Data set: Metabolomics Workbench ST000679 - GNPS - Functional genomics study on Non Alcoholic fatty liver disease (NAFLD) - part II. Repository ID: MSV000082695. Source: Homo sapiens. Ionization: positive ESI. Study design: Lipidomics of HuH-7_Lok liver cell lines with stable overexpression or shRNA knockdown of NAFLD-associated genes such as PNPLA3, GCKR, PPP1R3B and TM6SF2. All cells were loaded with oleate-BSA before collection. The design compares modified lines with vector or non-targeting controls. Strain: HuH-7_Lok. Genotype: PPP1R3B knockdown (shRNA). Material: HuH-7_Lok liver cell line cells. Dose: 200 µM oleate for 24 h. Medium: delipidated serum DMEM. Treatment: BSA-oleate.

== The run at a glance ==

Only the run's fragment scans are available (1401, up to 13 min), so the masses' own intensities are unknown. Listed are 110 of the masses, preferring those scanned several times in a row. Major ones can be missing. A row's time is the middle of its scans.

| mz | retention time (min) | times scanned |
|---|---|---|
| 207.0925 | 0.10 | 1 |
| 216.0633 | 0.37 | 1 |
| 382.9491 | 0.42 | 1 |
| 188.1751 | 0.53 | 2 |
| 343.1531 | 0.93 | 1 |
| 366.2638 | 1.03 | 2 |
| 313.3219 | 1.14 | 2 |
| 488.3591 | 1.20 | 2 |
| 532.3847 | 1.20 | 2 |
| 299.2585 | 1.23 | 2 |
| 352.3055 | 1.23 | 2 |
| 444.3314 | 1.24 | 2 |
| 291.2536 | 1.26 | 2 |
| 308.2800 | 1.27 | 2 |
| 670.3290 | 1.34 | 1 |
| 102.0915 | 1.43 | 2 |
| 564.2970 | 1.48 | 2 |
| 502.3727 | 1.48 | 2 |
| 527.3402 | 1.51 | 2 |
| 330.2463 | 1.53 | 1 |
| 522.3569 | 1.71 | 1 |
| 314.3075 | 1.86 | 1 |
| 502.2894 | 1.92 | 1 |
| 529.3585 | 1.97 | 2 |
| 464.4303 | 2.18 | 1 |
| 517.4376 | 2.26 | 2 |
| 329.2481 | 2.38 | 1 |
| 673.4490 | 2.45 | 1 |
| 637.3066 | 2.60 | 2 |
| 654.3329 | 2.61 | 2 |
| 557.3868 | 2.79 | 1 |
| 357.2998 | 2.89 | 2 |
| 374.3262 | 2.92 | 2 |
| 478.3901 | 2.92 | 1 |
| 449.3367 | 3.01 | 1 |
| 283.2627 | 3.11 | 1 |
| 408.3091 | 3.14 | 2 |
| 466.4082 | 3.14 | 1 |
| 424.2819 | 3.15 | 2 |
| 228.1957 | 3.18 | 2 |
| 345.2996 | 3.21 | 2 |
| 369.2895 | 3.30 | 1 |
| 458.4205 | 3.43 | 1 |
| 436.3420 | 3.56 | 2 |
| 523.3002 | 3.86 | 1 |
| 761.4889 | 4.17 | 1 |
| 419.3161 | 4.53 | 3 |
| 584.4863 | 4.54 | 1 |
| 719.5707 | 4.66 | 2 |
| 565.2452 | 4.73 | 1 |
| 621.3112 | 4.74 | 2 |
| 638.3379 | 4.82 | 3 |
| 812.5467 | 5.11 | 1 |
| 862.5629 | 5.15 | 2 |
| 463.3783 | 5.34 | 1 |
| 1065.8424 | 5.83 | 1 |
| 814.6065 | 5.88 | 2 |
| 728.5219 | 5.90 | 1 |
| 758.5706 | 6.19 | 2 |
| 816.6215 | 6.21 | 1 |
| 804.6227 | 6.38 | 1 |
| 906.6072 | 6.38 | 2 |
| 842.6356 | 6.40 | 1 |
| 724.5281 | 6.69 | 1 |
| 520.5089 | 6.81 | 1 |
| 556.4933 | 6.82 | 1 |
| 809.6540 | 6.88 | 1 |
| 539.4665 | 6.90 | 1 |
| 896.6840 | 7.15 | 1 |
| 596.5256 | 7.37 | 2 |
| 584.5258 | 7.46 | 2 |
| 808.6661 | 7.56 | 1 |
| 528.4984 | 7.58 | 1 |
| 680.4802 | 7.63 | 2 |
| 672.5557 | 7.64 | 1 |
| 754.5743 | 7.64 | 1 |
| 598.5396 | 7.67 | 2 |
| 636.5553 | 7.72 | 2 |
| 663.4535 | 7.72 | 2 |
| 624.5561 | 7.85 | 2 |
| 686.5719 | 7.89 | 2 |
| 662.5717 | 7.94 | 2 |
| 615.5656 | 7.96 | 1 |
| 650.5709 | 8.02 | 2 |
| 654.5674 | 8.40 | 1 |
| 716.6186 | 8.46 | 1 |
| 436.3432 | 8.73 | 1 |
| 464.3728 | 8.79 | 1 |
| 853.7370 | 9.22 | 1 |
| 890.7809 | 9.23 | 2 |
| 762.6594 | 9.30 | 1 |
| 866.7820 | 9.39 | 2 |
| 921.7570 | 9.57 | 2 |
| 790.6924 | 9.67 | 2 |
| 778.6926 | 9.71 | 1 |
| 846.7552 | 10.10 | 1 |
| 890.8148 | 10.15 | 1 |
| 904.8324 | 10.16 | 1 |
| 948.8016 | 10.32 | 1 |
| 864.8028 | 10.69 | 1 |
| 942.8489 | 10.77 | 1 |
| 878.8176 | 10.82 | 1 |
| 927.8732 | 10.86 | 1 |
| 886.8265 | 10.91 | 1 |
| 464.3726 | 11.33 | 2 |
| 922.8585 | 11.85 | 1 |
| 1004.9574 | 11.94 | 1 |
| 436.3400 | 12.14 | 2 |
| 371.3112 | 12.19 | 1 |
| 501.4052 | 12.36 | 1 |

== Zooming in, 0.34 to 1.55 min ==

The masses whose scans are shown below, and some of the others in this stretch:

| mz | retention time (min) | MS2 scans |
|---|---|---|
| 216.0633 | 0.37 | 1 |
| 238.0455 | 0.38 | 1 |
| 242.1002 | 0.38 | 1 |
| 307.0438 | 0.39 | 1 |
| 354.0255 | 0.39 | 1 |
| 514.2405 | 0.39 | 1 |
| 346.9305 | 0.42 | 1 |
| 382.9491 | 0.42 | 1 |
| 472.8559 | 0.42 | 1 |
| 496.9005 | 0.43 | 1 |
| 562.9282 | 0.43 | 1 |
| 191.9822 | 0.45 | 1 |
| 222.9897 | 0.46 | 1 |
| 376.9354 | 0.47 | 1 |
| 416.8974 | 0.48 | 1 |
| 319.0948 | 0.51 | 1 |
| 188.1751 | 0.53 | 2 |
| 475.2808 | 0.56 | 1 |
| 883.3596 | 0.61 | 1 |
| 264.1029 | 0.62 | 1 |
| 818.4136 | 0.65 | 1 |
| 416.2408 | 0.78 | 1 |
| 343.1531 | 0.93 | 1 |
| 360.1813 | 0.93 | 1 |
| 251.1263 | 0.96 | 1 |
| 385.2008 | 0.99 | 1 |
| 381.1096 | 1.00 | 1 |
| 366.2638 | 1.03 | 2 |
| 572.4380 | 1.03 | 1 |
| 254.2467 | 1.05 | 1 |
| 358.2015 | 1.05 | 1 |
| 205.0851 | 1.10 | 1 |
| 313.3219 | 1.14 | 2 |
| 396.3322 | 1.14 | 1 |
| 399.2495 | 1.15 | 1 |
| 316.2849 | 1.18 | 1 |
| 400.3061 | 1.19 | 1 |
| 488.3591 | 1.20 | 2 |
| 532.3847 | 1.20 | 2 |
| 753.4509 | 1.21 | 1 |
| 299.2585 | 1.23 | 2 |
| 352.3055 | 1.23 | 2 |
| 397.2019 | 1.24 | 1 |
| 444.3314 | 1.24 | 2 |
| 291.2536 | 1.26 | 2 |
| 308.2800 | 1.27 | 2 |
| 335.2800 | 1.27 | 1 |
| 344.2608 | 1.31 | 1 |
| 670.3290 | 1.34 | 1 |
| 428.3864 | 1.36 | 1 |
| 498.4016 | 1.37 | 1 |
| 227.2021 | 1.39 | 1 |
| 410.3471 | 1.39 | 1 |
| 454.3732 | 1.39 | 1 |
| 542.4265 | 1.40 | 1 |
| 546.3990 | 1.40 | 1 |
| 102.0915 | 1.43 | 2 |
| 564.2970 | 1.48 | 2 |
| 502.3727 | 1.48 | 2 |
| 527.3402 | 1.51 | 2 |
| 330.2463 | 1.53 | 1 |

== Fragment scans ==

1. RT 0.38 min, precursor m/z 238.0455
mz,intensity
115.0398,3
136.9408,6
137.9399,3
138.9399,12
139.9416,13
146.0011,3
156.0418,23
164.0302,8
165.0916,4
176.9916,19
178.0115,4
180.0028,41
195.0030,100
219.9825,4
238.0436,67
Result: [M+Na]+ of C5H14NO6P, probably glycerol-3-phosphoethanolamine, NCCOP(=O)(O)OCC(O)CO. (p = 0.76).
Candidates for C5H14NO6P [M+Na]+, with the chance of each:
  glycerol-3-phosphoethanolamine, NCCOP(=O)(O)OCC(O)CO, p=0.76
  something else, p=0.24
Peaks:
  156.0418 C3H11NO4P+ loss of C2H3NaO2
  176.9916 C3H7NaO5P+ loss of C2H7NO
  180.0028 C2H8NNaO5P+ loss of C3H6O
  195.0030 C3H9NaO6P+ loss of C2H5N
  238.0436 precursor

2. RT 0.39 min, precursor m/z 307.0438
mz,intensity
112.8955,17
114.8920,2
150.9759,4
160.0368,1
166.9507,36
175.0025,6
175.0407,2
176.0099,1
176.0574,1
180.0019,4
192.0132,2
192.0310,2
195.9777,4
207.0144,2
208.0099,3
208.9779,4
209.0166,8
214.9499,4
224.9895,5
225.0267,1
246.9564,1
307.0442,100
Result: Reads as inorganic or metal-containing ion. (p = 0.80)

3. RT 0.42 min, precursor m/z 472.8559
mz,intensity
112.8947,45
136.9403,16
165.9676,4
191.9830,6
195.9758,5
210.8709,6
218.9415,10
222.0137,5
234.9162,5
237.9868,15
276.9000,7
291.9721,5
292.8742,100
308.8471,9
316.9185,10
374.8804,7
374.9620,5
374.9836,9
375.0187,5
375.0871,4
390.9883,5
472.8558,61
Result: Reads as inorganic or metal-containing ion. (p = 0.80)

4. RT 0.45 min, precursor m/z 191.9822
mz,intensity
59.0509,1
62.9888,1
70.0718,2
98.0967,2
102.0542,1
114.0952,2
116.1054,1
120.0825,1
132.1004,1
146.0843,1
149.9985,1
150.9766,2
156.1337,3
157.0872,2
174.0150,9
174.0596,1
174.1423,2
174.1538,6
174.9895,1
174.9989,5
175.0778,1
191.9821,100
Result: Formula: undetermined. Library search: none.

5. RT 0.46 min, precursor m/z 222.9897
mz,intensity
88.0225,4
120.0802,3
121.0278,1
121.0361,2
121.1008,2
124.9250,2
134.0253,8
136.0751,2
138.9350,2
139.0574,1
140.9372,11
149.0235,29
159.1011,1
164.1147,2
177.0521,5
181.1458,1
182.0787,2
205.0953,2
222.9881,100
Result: Formula: undetermined. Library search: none.

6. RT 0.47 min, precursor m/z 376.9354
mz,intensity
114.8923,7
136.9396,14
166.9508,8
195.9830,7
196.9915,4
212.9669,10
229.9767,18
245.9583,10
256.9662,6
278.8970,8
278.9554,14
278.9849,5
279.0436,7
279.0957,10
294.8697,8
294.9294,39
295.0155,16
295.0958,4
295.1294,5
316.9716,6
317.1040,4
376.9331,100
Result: Reads as inorganic or metal-containing ion. (p = 0.65)

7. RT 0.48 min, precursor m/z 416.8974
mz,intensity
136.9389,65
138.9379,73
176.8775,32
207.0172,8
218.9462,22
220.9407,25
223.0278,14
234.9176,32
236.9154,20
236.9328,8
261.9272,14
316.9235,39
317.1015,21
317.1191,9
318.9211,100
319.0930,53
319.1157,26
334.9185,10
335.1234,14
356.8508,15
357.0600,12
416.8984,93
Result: Reads as inorganic or metal-containing ion. (p = 0.80)

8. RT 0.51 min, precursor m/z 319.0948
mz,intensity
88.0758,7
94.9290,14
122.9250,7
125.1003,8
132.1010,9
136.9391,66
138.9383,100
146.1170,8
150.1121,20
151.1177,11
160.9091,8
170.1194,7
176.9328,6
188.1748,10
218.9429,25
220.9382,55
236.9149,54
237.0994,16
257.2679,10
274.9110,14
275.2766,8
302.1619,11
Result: Low-mass fragments fit 150.1121 C6H16NO3+, 88.0758 C4H10NO+. Formula: undetermined. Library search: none.

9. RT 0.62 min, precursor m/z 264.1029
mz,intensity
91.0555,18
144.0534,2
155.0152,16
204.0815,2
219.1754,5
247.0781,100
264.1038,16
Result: Ranked ion formulas (unconfirmed): C14H15FNO3+ 0.14. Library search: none.

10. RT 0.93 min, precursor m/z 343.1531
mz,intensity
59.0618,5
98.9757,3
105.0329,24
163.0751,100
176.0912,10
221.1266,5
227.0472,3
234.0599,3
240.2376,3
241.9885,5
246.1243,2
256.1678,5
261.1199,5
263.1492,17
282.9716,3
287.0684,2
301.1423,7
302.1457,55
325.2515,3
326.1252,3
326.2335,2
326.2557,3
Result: [M+H]+ of C20H22O5; best candidate, uncertain: Di(propylene glycol) dibenzoate, CC(COCC(C)OC(=O)c1ccccc1)OC(=O)c1ccccc1. (p = 0.61). Likely class: Benzene and substituted derivatives. This scan alone may not settle the call.
Candidates for C20H22O5 [M+H]+, with the chance of each:
  Di(propylene glycol) dibenzoate, CC(COCC(C)OC(=O)c1ccccc1)OC(=O)c1ccccc1, p=0.61
  2-(2-benzoyloxypropoxy)propyl benzoate, CC(COC(=O)c1ccccc1)OCC(C)OC(=O)c1ccccc1, p=0.07
  3-(3-benzoyloxypropoxy)propyl benzoate, O=C(OCCCOCCCOC(=O)c1ccccc1)c1ccccc1, p=0.06
  2-(1-benzoyloxypropan-2-yloxy)propyl benzoate, CC(COC(=O)c1ccccc1)OC(C)COC(=O)c1ccccc1, p=0.06
  something else, p=0.20
Peaks:
  105.0329 C7H5O+
  163.0751 C10H11O2+
  301.1423 C18H21O4+ loss of C2H2O

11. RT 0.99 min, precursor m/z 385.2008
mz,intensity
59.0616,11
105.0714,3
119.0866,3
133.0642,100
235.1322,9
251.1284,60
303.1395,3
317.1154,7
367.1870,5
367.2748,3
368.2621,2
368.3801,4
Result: C23H29O5+; most likely C23H28O5 as [M+H]+. No structure assigned. (p = 0.84).
Peaks:
  133.0642 C9H9O+
  235.1322 C14H19O3+
  251.1284 C14H19O4+

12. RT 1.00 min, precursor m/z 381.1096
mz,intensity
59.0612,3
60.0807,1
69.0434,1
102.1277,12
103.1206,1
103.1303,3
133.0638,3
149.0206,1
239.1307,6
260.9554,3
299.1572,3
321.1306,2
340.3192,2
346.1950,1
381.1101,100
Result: Elutes with scan 10, and together they fit one molecule, C20H22O5, as [M+H]+ there and [M+K]+ here. Without that clue: Low-mass fragments fit 102.1277 C6H16N+, 60.0807 C3H10N+, 59.0612 C2H7N2+. Formula: undetermined. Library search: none.

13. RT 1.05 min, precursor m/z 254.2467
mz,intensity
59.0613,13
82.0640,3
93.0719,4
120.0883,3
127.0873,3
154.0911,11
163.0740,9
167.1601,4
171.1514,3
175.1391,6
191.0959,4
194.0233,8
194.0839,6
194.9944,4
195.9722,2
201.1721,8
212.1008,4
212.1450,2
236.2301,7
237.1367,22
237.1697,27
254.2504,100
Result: Formula: undetermined. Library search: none.

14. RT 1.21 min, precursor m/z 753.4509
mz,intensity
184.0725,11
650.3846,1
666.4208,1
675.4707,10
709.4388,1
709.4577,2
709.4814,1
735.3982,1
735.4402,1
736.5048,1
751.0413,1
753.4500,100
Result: Ranked ion formulas (unconfirmed): C37H66N2NaO12+ 0.60. If right, neutral C37H66N2O12, [M+Na]+. Assuming C37H66N2NaO12+: peaks explained: 735.4402 C37H64N2NaO11+, 709.4577 C36H66N2NaO10+, 650.3846 C33H57NNaO10+. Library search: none.

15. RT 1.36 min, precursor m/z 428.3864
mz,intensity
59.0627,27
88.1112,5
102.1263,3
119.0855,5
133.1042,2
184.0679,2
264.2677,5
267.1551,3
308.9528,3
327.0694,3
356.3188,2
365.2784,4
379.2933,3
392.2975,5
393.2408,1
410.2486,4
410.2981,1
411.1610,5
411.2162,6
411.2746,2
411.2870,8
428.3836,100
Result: Low-mass fragments fit 119.0855 C9H11+, 88.1112 C5H14N+. Formula: undetermined. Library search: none.

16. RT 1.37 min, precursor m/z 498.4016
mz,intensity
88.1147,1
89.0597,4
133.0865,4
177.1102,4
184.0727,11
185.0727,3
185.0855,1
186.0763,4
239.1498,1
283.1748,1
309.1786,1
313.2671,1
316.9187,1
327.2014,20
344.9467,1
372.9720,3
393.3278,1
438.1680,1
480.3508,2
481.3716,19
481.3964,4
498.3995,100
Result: Low-mass fragments fit 133.0865 C6H13O3+, 89.0597 C4H9O2+. Often a marker: 133.0865 (polyethylene glycol unit), 89.0597 (polyethylene glycol unit); isomers are possible. Formula: undetermined. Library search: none.

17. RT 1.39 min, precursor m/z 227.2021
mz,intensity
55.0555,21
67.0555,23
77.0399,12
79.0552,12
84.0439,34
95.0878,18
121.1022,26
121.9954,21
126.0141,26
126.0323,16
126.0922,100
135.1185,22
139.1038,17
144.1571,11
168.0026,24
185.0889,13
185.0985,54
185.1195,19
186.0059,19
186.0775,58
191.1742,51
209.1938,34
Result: Formula: undetermined. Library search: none.

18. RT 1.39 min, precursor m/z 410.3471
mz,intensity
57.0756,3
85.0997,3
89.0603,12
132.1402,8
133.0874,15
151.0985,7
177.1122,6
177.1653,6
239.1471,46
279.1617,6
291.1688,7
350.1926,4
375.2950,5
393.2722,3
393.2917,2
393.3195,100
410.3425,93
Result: Neutral losses: NH3 to 393.3195. Low-mass fragments fit 89.0603 C4H9O2+. Formula: undetermined. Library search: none.

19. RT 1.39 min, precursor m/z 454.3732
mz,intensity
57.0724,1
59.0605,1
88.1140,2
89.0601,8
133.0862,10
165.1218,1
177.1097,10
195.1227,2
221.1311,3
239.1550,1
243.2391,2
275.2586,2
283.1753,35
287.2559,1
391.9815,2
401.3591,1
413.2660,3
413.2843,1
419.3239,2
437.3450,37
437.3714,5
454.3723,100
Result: [M+NH4]+ of C23H48O7; a weak lead is CCCCCCCCCCCOCCOCCOCCOCCOCCOCCO or something close to it. (p = 0.50). Likely class: Organooxygen compounds.
Candidates for C23H48O7 [M+NH4]+, with the chance of each:
  CCCCCCCCCCCOCCOCCOCCOCCOCCOCCO, p=0.39
  CCCCCCCCCC(C)OCCOCCOCCOCCOCCOCCO (in silico), p=0.03
  something else, p=0.58
Peaks:
  89.0601 C4H9O2+
  133.0862 C6H13O3+
  195.1227 C8H19O5+
  275.2586 C16H35O3+
  283.1753 C12H27O7+
  437.3450 C23H49O7+ loss of NH3
  454.3723 precursor

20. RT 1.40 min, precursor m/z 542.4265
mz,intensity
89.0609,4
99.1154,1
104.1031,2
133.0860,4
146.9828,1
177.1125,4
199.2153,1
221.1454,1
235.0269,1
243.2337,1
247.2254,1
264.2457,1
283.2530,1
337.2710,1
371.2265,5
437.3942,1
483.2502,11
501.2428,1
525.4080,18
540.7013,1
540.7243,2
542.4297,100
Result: Best ion formula, uncertain: C27H60NO9+. This scan alone may not settle the call.

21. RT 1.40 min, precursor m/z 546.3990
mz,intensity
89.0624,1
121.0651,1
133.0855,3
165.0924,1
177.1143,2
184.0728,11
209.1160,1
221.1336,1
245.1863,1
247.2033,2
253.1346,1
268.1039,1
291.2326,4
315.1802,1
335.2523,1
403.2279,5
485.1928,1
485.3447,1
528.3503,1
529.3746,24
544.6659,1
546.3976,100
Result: Neutral losses: NH3 to 529.3746. Low-mass fragments fit 121.0651 C8H9O+. Formula: undetermined. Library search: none.

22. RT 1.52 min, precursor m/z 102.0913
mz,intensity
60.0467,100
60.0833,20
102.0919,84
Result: Best ion formula, uncertain: C5H12NO+.

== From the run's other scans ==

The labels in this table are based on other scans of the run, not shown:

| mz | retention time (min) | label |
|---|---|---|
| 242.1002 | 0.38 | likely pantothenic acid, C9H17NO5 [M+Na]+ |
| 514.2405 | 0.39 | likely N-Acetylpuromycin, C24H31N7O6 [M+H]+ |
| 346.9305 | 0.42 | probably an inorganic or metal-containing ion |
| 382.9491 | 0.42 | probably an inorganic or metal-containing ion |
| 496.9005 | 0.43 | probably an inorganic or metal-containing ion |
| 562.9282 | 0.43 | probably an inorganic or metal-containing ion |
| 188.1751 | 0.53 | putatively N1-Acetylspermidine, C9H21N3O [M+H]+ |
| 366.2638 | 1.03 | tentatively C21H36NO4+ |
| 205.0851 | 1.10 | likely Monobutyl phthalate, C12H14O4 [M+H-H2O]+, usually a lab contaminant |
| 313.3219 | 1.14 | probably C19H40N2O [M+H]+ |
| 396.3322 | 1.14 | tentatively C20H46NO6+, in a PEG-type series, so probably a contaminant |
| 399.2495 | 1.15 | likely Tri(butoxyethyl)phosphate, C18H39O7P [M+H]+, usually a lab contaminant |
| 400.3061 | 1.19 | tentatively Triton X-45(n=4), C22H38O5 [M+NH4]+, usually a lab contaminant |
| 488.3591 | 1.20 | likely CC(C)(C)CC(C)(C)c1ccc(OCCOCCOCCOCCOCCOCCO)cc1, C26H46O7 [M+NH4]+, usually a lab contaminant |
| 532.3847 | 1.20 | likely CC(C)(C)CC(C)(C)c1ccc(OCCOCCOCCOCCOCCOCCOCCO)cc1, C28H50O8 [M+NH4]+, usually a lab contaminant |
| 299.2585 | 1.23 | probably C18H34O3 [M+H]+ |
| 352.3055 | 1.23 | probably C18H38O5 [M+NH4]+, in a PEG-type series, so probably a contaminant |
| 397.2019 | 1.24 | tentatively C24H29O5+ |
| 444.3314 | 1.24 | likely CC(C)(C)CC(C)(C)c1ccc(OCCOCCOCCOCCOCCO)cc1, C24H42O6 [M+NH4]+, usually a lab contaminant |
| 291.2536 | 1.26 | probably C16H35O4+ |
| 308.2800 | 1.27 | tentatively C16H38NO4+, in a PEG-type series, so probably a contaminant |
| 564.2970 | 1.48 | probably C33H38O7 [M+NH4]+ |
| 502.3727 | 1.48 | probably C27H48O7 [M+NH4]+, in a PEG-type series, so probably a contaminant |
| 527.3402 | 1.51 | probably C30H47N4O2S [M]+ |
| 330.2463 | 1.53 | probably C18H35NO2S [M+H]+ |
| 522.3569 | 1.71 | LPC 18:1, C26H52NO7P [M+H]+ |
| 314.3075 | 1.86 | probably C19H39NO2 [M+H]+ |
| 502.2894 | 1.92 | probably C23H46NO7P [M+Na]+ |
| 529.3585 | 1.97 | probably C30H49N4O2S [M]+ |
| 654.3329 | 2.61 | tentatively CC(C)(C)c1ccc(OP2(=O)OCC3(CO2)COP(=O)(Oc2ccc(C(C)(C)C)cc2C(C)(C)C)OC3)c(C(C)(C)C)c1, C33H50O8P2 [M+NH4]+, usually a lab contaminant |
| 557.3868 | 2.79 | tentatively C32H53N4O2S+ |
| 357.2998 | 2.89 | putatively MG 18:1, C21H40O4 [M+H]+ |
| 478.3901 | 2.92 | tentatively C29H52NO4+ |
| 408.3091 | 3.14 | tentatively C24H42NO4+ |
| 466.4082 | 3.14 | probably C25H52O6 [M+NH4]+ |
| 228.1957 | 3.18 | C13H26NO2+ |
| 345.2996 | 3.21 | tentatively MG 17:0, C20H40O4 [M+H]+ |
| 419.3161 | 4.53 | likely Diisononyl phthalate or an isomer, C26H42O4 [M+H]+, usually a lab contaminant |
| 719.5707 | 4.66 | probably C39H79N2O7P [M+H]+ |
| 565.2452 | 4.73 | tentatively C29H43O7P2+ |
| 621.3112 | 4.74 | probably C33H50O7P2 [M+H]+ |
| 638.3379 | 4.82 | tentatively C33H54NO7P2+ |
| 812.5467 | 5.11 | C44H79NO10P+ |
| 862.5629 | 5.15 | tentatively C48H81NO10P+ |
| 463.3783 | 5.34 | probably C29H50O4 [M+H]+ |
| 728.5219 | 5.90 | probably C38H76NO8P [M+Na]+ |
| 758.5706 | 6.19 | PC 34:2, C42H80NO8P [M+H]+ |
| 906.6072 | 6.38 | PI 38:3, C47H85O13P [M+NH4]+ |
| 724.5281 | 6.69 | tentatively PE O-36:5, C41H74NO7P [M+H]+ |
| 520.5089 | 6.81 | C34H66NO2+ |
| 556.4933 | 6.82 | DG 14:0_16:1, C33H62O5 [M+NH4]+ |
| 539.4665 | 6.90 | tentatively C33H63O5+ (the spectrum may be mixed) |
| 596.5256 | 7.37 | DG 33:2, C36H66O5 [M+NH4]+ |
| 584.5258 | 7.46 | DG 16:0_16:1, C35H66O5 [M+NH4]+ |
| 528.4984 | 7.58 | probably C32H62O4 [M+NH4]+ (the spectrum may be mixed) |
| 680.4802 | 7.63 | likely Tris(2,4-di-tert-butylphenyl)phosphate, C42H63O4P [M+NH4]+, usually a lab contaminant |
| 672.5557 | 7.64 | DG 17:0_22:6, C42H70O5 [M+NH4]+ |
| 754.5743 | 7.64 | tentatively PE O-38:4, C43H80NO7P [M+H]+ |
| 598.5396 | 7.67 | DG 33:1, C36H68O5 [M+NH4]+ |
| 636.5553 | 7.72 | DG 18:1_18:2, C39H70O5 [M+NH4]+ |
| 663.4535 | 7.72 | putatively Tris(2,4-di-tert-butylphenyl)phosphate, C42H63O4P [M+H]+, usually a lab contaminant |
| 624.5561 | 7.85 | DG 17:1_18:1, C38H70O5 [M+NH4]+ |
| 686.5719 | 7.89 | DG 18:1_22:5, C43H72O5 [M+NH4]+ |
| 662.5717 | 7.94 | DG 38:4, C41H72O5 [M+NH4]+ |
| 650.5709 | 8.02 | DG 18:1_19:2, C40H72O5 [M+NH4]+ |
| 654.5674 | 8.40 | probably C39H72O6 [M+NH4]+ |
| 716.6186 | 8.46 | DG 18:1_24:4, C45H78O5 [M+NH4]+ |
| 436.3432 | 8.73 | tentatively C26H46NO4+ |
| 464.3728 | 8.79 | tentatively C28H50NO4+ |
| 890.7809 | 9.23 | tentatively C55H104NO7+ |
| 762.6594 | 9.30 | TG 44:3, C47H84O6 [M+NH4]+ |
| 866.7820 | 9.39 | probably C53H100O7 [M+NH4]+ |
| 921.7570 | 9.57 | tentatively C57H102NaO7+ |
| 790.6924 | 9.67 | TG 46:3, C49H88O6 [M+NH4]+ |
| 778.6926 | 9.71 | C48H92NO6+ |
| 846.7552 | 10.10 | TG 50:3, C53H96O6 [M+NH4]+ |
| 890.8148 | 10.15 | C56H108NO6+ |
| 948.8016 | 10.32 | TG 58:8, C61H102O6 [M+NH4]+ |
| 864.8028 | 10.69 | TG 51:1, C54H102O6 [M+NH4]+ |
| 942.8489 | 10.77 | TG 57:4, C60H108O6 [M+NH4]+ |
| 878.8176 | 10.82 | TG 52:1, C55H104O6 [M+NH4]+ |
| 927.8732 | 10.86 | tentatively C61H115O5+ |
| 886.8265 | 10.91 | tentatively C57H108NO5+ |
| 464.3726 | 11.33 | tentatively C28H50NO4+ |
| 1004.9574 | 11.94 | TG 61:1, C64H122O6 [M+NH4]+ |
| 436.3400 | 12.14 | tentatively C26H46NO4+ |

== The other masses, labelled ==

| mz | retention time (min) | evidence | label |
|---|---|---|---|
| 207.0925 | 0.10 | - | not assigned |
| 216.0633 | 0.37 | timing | probably [M+H]+ of the molecule that gives 238.0455 (likely glycerol-3-phosphoethanolamine) |
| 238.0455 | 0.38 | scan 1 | likely glycerol-3-phosphoethanolamine, C5H14NO6P [M+Na]+ |
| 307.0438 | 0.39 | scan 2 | probably an inorganic or metal-containing ion |
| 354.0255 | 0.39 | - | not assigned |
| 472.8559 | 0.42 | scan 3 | probably an inorganic or metal-containing ion |
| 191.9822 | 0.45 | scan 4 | not assigned |
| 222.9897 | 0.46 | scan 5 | not assigned |
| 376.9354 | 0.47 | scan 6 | probably an inorganic or metal-containing ion |
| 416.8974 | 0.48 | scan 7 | probably an inorganic or metal-containing ion |
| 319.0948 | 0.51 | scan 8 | not assigned |
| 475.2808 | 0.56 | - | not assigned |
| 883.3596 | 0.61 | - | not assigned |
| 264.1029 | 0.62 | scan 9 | not assigned |
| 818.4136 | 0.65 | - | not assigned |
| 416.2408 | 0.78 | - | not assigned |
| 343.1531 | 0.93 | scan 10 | tentatively Di(propylene glycol) dibenzoate, C20H22O5 [M+H]+, usually a lab contaminant |
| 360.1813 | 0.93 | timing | probably [M+NH4]+ of the molecule that gives 343.1531 (tentatively Di(propylene glycol) dibenzoate), usually a lab contaminant |
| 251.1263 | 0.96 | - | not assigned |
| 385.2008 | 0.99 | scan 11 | probably C23H28O5 [M+H]+ |
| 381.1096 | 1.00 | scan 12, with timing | probably [M+K]+ of the molecule that gives 343.1531 (tentatively Di(propylene glycol) dibenzoate), usually a lab contaminant |
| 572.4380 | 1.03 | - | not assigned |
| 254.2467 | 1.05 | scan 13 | not assigned |
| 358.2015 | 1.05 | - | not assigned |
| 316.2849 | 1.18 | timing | probably [M+NH4]+ of the molecule that gives 299.2585 (C18H34O3) |
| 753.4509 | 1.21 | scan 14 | not assigned |
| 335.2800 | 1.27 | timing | probably [M+H]+ of the molecule that gives 352.3055 (C18H38O5), in a PEG-type series, so probably a contaminant |
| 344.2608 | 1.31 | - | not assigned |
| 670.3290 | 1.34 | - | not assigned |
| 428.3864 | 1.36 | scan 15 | not assigned |
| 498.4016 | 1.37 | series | likely a PEG-type polymer or detergent, one of a series with steps of C2H4O |
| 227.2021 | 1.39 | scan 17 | not assigned |
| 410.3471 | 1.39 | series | likely a PEG-type polymer or detergent, one of a series with steps of C2H4O |
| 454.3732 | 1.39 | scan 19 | tentatively CCCCCCCCCCCOCCOCCOCCOCCOCCOCCO or an isomer, C23H48O7 [M+NH4]+, usually a lab contaminant |
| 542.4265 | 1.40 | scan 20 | tentatively C27H60NO9+, in a PEG-type series, so probably a contaminant |
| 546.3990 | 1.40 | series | likely a PEG-type polymer or detergent, one of a series with steps of C2H4O |
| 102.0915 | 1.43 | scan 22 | tentatively C5H12NO+ |
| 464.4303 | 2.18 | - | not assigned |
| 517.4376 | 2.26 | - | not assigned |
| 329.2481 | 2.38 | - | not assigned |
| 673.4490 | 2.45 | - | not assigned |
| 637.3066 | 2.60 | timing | probably [M+H]+ of the molecule that gives 654.3329 (C33H50O8P2), usually a lab contaminant |
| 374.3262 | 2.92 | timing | probably [M+NH4]+ of the molecule that gives 357.2998 (putatively MG 18:1) |
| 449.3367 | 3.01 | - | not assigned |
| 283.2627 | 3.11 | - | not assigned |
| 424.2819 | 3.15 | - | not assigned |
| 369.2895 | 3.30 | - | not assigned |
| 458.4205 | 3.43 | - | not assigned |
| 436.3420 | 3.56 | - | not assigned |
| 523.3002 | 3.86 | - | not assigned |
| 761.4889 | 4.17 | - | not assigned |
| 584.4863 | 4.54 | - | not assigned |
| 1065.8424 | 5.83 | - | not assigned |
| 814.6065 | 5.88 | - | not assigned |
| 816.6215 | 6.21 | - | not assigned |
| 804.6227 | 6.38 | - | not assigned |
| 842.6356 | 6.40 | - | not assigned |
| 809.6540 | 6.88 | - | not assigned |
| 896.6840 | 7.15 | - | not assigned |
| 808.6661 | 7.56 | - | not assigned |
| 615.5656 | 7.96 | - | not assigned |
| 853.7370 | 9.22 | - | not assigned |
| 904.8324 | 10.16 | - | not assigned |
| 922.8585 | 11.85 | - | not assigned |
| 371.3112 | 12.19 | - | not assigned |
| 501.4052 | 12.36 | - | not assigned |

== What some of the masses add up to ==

- At 0.38 min, 2 masses probably come from one molecule, likely glycerol-3-phosphoethanolamine (C5H14NO6P): 238.0455 [M+Na]+ and 216.0633 [M+H]+.
- At 0.93 min, 3 masses probably come from one molecule, tentatively Di(propylene glycol) dibenzoate (C20H22O5), usually a lab contaminant: 343.1531 [M+H]+, 360.1813 [M+NH4]+ and 381.1096 [M+K]+.
- At 1.23 min, 2 masses probably come from one molecule, C18H34O3: 299.2585 [M+H]+ and 316.2849 [M+NH4]+.
- At 1.23 min, 2 masses probably come from one molecule, C18H38O5, in a PEG-type series, so probably a contaminant: 352.3055 [M+NH4]+ and 335.2800 [M+H]+.
- At 2.61 min, 2 masses probably come from one molecule, tentatively CC(C)(C)c1ccc(OP2(=O)OCC3(CO2)COP(=O)(Oc2ccc(C(C)(C)C)cc2C(C)(C)C)OC3)c(C(C)(C)C)c1 (C33H50O8P2), usually a lab contaminant: 654.3329 [M+NH4]+ and 637.3066 [M+H]+.
- At 2.89 min, 2 masses probably come from one molecule, putatively MG 18:1 (C21H40O4): 357.2998 [M+H]+ and 374.3262 [M+NH4]+.